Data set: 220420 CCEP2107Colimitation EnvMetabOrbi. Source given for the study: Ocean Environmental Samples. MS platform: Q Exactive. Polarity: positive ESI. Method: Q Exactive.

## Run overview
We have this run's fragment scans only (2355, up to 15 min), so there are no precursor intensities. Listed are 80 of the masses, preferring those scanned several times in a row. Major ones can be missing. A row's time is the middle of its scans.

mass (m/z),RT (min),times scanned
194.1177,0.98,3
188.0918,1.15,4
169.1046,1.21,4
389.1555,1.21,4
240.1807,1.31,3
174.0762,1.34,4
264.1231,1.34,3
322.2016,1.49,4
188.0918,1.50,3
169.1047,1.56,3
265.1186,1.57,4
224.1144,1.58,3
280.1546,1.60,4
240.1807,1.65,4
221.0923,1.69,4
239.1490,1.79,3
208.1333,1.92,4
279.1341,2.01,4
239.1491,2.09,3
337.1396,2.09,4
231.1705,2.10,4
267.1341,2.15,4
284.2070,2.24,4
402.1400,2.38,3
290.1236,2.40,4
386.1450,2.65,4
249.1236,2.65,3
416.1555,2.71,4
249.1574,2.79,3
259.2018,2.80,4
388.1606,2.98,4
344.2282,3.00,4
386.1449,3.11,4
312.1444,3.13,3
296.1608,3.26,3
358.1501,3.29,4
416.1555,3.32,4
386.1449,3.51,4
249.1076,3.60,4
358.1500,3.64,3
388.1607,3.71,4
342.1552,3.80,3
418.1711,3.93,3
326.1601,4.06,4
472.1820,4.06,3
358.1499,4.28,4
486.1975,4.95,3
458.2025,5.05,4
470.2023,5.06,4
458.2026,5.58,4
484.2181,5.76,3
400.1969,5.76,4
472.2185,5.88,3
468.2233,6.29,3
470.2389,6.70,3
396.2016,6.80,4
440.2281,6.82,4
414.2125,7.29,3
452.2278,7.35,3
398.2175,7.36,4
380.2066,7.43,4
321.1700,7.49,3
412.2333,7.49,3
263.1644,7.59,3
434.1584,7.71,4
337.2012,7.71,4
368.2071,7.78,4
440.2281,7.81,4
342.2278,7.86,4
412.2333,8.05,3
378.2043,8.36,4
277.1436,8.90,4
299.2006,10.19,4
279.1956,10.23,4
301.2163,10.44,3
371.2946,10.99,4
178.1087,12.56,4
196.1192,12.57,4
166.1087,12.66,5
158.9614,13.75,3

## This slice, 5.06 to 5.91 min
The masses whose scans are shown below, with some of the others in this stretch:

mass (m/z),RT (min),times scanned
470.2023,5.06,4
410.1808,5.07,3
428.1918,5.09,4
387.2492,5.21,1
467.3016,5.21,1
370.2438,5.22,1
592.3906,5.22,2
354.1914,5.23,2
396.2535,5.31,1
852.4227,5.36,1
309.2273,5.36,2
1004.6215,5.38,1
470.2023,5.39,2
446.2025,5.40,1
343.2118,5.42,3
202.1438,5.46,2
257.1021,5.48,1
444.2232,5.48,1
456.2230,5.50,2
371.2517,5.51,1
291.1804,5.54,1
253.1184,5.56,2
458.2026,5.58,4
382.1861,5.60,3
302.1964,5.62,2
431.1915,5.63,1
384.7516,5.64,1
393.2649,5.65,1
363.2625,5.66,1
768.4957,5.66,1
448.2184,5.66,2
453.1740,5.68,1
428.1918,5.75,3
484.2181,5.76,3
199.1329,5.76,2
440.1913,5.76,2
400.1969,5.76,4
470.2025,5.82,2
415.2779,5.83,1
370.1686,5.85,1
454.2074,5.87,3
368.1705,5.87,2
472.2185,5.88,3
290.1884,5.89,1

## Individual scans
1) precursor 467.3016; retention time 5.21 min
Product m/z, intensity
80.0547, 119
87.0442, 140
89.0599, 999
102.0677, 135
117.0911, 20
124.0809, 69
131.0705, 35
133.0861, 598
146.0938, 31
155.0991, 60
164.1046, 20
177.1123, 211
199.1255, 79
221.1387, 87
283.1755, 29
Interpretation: Fragments with one fitting formula: 133.0861 C6H13O3+, 89.0599 C4H9O2+, 87.0442 C4H7O2+. Commonly read as 133.0861 (polyethylene glycol unit), 89.0599 (polyethylene glycol unit), though other structures fit. Ranked ion formulas (unconfirmed): C26H43O7+, score 0.09. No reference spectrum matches.

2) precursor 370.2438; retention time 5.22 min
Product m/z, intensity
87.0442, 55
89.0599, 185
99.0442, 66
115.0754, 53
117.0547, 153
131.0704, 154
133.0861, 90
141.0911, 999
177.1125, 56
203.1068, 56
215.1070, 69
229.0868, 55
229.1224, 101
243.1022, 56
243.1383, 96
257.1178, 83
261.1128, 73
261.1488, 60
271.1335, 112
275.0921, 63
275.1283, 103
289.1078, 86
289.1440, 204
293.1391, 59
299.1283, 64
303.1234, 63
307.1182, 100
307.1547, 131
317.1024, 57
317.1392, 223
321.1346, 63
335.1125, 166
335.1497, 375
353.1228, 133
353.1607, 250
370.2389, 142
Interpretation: Ion C16H36NO8+, likely [M+NH4]+ of C16H32O8; structure open. Much of the strong signal is not assigned to this ion.

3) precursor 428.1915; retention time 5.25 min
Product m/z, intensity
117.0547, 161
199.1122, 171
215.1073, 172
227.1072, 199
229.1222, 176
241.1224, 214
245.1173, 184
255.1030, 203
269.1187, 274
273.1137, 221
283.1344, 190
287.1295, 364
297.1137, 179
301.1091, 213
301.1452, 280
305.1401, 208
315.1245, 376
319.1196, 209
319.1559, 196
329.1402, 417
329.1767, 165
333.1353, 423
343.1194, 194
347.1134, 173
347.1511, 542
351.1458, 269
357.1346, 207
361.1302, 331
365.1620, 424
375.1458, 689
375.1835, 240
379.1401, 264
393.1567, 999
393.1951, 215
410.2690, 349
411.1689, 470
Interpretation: Ion C20H30NO9+, likely [M+NH4]+ of C20H26O9; structure open.

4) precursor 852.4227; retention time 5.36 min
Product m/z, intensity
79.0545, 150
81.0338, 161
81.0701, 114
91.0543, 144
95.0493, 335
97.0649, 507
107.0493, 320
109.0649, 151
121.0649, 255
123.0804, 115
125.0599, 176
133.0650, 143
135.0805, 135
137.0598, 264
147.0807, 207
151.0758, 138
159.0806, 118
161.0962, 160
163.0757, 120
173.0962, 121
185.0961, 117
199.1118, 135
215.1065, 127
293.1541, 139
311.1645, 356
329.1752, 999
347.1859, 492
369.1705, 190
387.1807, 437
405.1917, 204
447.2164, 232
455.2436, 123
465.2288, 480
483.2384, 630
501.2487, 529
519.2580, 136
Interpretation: Fragments with one fitting formula: 151.0758 C9H11O2+, 137.0598 C8H9O2+, 135.0805 C9H11O+, 125.0599 C7H9O2+, 123.0804 C8H11O+, 121.0649 C8H9O+, 109.0649 C7H9O+, 107.0493 C7H7O+, 97.0649 C6H9O+, 95.0493 C6H7O+, 91.0543 C7H7+, 81.0701 C6H9+, 81.0338 C5H5O+, 79.0545 C6H7+. No confident formula. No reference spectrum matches.

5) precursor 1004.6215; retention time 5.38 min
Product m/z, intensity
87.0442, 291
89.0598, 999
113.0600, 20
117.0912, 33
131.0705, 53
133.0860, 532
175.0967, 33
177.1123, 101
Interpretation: [M+NH4]+ of C44H90O23, probably OCCOCCOCCOCCOCCOCCOCCOCCOCCOCCOCCOCCOCCOCCOCCOCCOCCOCCOCCOCCOCCOCCO. Likely class: Organooxygen compounds.
Peak formulas, by exact mass: 87.0442 C4H7O2+; 89.0598 C4H9O2+ (*CCOCCO); 131.0705 C6H11O3+; 133.0860 C6H13O3+ (*CCOCCOCCO); 177.1123 C8H17O4+ (*CCOCCOCCOCCO)
Ranked candidates for C44H90O23 [M+NH4]+: OCCOCCOCCOCCOCCOCCOCCOCCOCCOCCOCCOCCOCCOCCOCCOCCOCCOCCOCCOCCOCCOCCO: 0.75; other: 0.25

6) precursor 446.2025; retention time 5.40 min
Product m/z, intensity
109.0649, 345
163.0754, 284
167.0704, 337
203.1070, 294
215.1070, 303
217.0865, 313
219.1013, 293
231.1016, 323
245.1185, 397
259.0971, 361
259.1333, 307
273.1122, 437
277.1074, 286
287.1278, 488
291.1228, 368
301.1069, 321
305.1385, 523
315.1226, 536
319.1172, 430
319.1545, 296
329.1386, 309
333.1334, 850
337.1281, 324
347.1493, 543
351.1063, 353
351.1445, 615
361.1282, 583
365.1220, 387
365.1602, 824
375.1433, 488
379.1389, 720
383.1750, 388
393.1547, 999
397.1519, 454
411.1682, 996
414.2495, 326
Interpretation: Ion C20H32NO10+, likely [M+NH4]+ of C20H28O10; structure open.
Peak formulas, by exact mass: 109.0649 C7H9O+; 163.0754 C10H11O2+; 167.0704 C9H11O3+; 203.1070 C13H15O2+; 215.1070 C14H15O2+; 217.0865 C13H13O3+; 219.1013 C13H15O3+; 231.1016 C14H15O3+; 287.1278 C17H19O4+; 301.1069 C17H17O5+; 305.1385 C17H21O5+; 315.1226 C18H19O5+; 319.1172 C17H19O6+; 319.1545 C18H23O5+; 329.1386 C19H21O5+; 333.1334 C18H21O6+; 337.1281 C17H21O7+; 347.1493 C19H23O6+; 351.1445 C18H23O7+; 361.1282 C19H21O7+; 365.1602 C19H25O7+; 375.1433 C20H23O7+; 379.1389 C19H23O8+; 393.1547 C20H25O8+ loss of 2 H2O + NH3

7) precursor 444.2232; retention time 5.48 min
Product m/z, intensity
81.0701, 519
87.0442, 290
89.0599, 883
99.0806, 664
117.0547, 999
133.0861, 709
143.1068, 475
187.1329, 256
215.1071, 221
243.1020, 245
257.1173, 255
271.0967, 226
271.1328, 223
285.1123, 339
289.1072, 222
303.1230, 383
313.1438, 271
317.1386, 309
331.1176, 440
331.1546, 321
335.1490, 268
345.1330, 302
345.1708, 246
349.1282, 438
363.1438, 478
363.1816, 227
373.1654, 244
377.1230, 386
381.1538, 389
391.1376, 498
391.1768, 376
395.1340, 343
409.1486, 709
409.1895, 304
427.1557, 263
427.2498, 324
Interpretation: Ion C21H34NO9+, likely [M+NH4]+ of C21H30O9; structure open.
Peak formulas, by exact mass: 81.0701 C6H9+; 87.0442 C4H7O2+; 89.0599 C4H9O2+; 99.0806 C6H11O+; 117.0547 C5H9O3+; 133.0861 C6H13O3+; 143.1068 C8H15O2+; 187.1329 C10H19O3+; 215.1071 C14H15O2+; 243.1020 C15H15O3+; 313.1438 C19H21O4+; 317.1386 C18H21O5+; 331.1176 C18H19O6+; 331.1546 C19H23O5+; 335.1490 C18H23O6+; 345.1330 C19H21O6+; 345.1708 C20H25O5+; 349.1282 C18H21O7+; 363.1438 C19H23O7+; 363.1816 C20H27O6+; 373.1654 C21H25O6+; 381.1538 C19H25O8+

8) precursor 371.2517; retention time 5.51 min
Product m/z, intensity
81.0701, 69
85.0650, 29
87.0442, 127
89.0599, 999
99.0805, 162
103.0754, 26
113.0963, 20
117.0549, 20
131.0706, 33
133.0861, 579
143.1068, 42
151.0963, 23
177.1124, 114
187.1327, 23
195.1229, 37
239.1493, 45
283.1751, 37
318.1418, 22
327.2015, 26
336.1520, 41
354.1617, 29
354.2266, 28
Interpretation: Fragments with one fitting formula: 133.0861 C6H13O3+, 99.0805 C6H11O+, 89.0599 C4H9O2+, 87.0442 C4H7O2+, 81.0701 C6H9+. Commonly read as 133.0861 (polyethylene glycol unit), 89.0599 (polyethylene glycol unit), though other structures fit. No confident formula. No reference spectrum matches.

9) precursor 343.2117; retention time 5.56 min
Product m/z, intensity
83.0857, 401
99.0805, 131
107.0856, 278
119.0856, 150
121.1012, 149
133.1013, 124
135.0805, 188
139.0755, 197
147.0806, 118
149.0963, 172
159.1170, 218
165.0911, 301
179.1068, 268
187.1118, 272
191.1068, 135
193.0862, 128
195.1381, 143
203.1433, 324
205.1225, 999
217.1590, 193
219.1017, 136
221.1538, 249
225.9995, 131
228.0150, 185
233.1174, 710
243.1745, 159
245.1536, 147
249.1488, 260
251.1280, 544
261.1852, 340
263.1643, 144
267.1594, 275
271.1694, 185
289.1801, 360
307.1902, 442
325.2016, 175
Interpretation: Tentative composition C18H31O6+.
Peak formulas, by exact mass: 83.0857 C6H11+; 99.0805 C6H11O+; 107.0856 C8H11+; 119.0856 C9H11+; 121.1012 C9H13+; 133.1013 C10H13+; 135.0805 C9H11O+; 139.0755 C8H11O2+; 147.0806 C10H11O+; 149.0963 C10H13O+; 159.1170 C12H15+; 165.0911 C10H13O2+; 179.1068 C11H15O2+; 187.1118 C13H15O+; 195.1381 C12H19O2+; 217.1590 C15H21O+; 221.1538 C14H21O2+; 243.1745 C17H23O+; 245.1536 C16H21O2+; 249.1488 C15H21O3+; 261.1852 C17H25O2+; 263.1643 C16H23O3+; 267.1594 C15H23O4+ loss of C3H8O2; 271.1694 C18H23O2+; 289.1801 C18H25O3+ loss of 3 H2O; 307.1902 C18H27O4+ loss of 2 H2O; 325.2016 C18H29O5+ loss of H2O

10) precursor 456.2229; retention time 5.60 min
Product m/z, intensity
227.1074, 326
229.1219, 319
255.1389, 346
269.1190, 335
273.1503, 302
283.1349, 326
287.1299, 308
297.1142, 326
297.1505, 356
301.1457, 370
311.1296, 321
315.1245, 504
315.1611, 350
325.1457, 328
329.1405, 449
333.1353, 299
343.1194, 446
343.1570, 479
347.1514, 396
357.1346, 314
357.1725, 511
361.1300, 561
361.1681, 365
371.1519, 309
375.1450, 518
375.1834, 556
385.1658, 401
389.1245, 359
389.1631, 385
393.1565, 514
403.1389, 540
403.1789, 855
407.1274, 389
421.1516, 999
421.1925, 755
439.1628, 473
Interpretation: Ion formula C22H34NO9+; adduct and structure open. A better scan would help confirm this.

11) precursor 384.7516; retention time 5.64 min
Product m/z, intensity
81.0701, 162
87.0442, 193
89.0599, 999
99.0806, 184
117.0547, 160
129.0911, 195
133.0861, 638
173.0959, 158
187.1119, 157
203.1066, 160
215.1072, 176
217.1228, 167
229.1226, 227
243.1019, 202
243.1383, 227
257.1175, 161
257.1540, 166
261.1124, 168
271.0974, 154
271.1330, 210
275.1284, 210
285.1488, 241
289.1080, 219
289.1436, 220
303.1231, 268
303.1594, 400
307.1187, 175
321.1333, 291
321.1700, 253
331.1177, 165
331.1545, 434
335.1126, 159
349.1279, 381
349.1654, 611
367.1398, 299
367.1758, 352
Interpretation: Fragments with one fitting formula: 173.0959 C12H13O+, 133.0861 C6H13O3+, 129.0911 C7H13O2+, 117.0547 C5H9O3+, 99.0806 C6H11O+, 89.0599 C4H9O2+, 87.0442 C4H7O2+, 81.0701 C6H9+. Commonly read as 133.0861 (polyethylene glycol unit), 89.0599 (polyethylene glycol unit), though other structures fit. No confident formula. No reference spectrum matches.

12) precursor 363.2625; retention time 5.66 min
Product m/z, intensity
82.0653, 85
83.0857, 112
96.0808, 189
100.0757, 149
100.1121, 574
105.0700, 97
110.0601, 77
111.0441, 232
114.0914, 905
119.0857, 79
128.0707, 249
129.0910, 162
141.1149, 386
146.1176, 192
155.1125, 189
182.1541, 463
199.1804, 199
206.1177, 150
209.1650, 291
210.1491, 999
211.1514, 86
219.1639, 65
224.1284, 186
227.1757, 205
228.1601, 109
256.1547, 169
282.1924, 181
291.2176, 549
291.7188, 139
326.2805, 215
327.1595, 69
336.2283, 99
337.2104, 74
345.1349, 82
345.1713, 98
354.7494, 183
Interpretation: Fragments with one fitting formula: 146.1176 C7H16NO2+, 129.0910 C7H13O2+, 128.0707 C6H10NO2+, 119.0857 C9H11+, 114.0914 C6H12NO+, 111.0441 C6H7O2+, 110.0601 C6H8NO+, 105.0700 C8H9+, 100.1121 C6H14N+, 100.0757 C5H10NO+, 96.0808 C6H10N+, 83.0857 C6H11+, 82.0653 C5H8N+. No confident formula. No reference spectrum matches.

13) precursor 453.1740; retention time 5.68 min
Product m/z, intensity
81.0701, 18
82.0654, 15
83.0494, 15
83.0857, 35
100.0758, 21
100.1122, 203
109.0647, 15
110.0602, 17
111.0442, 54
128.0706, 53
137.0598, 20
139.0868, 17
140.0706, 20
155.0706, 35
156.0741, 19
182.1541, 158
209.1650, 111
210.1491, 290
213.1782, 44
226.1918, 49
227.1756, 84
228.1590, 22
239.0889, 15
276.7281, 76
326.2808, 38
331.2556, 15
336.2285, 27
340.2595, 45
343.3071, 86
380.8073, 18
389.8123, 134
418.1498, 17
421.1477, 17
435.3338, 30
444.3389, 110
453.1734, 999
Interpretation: Fragments with one fitting formula: 155.0706 C8H11O3+, 140.0706 C7H10NO2+, 139.0868 C7H11N2O+, 137.0598 C8H9O2+, 128.0706 C6H10NO2+, 111.0442 C6H7O2+, 110.0602 C6H8NO+, 109.0647 C7H9O+, 100.1122 C6H14N+, 100.0758 C5H10NO+, 83.0857 C6H11+, 83.0494 C5H7O+, 82.0654 C5H8N+, 81.0701 C6H9+. No confident formula. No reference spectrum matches.

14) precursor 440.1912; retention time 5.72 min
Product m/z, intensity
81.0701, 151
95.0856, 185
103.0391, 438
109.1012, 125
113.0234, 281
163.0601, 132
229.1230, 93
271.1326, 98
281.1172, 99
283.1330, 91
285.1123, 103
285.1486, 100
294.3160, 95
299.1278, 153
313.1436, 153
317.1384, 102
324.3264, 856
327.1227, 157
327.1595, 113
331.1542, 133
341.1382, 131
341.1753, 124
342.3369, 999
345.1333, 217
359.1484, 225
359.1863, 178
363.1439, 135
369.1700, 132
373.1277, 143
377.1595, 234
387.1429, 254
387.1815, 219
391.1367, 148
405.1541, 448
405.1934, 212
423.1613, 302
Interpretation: Ion C21H30NO9+, likely [M+NH4]+ of C21H26O9; structure open.
Peak formulas, by exact mass: 81.0701 C6H9+; 95.0856 C7H11+; 103.0391 C4H7O3+; 109.1012 C8H13+; 113.0234 C5H5O3+; 163.0601 C6H11O5+; 229.1230 C15H17O2+; 271.1326 C17H19O3+; 281.1172 C18H17O3+; 283.1330 C18H19O3+; 285.1486 C18H21O3+; 299.1278 C18H19O4+; 313.1436 C19H21O4+; 317.1384 C18H21O5+; 327.1227 C19H19O5+; 327.1595 C20H23O4+; 331.1542 C19H23O5+; 341.1382 C20H21O5+; 345.1333 C19H21O6+; 359.1484 C20H23O6+; 363.1439 C19H23O7+ loss of C2H7NO2; 373.1277 C20H21O7+; 377.1595 C20H25O7+ loss of CH5NO2; 405.1541 C21H25O8+ loss of H2O + NH3

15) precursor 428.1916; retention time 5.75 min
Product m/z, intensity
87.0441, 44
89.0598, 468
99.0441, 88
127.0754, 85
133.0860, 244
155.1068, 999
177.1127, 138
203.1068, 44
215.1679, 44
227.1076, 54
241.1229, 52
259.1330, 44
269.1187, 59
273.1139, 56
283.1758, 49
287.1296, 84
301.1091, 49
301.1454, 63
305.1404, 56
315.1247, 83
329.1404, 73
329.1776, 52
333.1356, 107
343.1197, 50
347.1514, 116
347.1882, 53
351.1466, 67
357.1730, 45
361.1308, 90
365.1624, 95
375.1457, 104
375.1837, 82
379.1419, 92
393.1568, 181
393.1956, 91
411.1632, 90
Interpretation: Ion C20H30NO9+, likely [M+NH4]+ of C20H26O9; structure open. A better scan would help confirm this.
Peak formulas, by exact mass: 87.0441 C4H7O2+; 89.0598 C4H9O2+; 99.0441 C5H7O2+; 127.0754 C7H11O2+; 133.0860 C6H13O3+; 155.1068 C9H15O2+; 177.1127 C8H17O4+; 203.1068 C13H15O2+; 227.1076 C15H15O2+; 259.1330 C16H19O3+

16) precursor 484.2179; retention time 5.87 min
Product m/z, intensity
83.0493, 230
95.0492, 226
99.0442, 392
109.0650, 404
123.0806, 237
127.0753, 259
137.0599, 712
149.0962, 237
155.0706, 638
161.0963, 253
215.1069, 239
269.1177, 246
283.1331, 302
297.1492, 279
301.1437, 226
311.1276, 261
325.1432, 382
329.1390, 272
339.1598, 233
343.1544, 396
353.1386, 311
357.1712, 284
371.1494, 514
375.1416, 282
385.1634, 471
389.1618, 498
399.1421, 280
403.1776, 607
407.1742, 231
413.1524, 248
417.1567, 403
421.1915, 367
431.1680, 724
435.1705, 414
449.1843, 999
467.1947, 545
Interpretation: Ion C23H34NO10+, likely [M+NH4]+ of C23H30O10; structure open.

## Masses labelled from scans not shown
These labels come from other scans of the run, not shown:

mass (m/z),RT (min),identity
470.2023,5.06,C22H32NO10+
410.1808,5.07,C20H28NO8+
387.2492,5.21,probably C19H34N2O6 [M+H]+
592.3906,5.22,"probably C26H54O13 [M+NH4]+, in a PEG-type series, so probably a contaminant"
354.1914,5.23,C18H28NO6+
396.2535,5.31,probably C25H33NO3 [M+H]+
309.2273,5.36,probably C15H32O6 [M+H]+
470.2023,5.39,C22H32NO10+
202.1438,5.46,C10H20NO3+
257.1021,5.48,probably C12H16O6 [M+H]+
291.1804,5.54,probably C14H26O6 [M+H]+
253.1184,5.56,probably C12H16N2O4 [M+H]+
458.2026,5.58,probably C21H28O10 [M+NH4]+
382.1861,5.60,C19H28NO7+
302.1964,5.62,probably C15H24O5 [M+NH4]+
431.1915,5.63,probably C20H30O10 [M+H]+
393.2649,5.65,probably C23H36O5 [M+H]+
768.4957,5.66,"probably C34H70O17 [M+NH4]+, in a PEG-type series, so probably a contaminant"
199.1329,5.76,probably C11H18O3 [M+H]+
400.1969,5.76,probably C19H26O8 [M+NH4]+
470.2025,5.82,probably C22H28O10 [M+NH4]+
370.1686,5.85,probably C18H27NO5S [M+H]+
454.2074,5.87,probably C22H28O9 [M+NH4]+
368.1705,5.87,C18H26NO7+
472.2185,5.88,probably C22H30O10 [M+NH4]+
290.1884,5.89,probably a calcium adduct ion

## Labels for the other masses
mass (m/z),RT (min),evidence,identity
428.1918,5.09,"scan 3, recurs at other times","probably C20H26O9 [M+NH4]+ (perhaps background, or a peak's tail)"
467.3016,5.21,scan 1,not assigned
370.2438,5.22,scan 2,probably C16H32O8 [M+NH4]+ (the spectrum may be mixed)
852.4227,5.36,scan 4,not assigned
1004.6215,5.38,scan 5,"likely OCCOCCOCCOCCOCCOCCOCCOCCOCCOCCOCCOCCOCCOCCOCCOCCOCCOCCOCCOCCOCCOCCO, C44H90O23 [M+NH4]+, usually a lab contaminant"
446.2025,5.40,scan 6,probably C20H28O10 [M+NH4]+
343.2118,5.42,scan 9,tentatively C18H31O6+
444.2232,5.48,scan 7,probably C21H30O9 [M+NH4]+
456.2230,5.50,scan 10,probably C22H34NO9+
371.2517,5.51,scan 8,not assigned
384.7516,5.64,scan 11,not assigned
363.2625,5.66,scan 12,not assigned
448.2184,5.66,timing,probably [M+NH4]+ of the molecule that gives 431.1915 (C20H30O10)
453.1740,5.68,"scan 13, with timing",probably [M+Na]+ of the molecule that gives 431.1915 (C20H30O10)
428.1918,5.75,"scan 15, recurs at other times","probably C20H26O9 [M+NH4]+ (perhaps background, or a peak's tail)"
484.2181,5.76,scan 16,probably C23H30O10 [M+NH4]+
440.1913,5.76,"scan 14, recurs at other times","probably C21H26O9 [M+NH4]+ (perhaps background, or a peak's tail)"
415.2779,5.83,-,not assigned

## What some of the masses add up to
- At 5.63 min, 3 masses probably come from one molecule, C20H30O10: 431.1915 [M+H]+, 453.1740 [M+Na]+ and 448.2184 [M+NH4]+.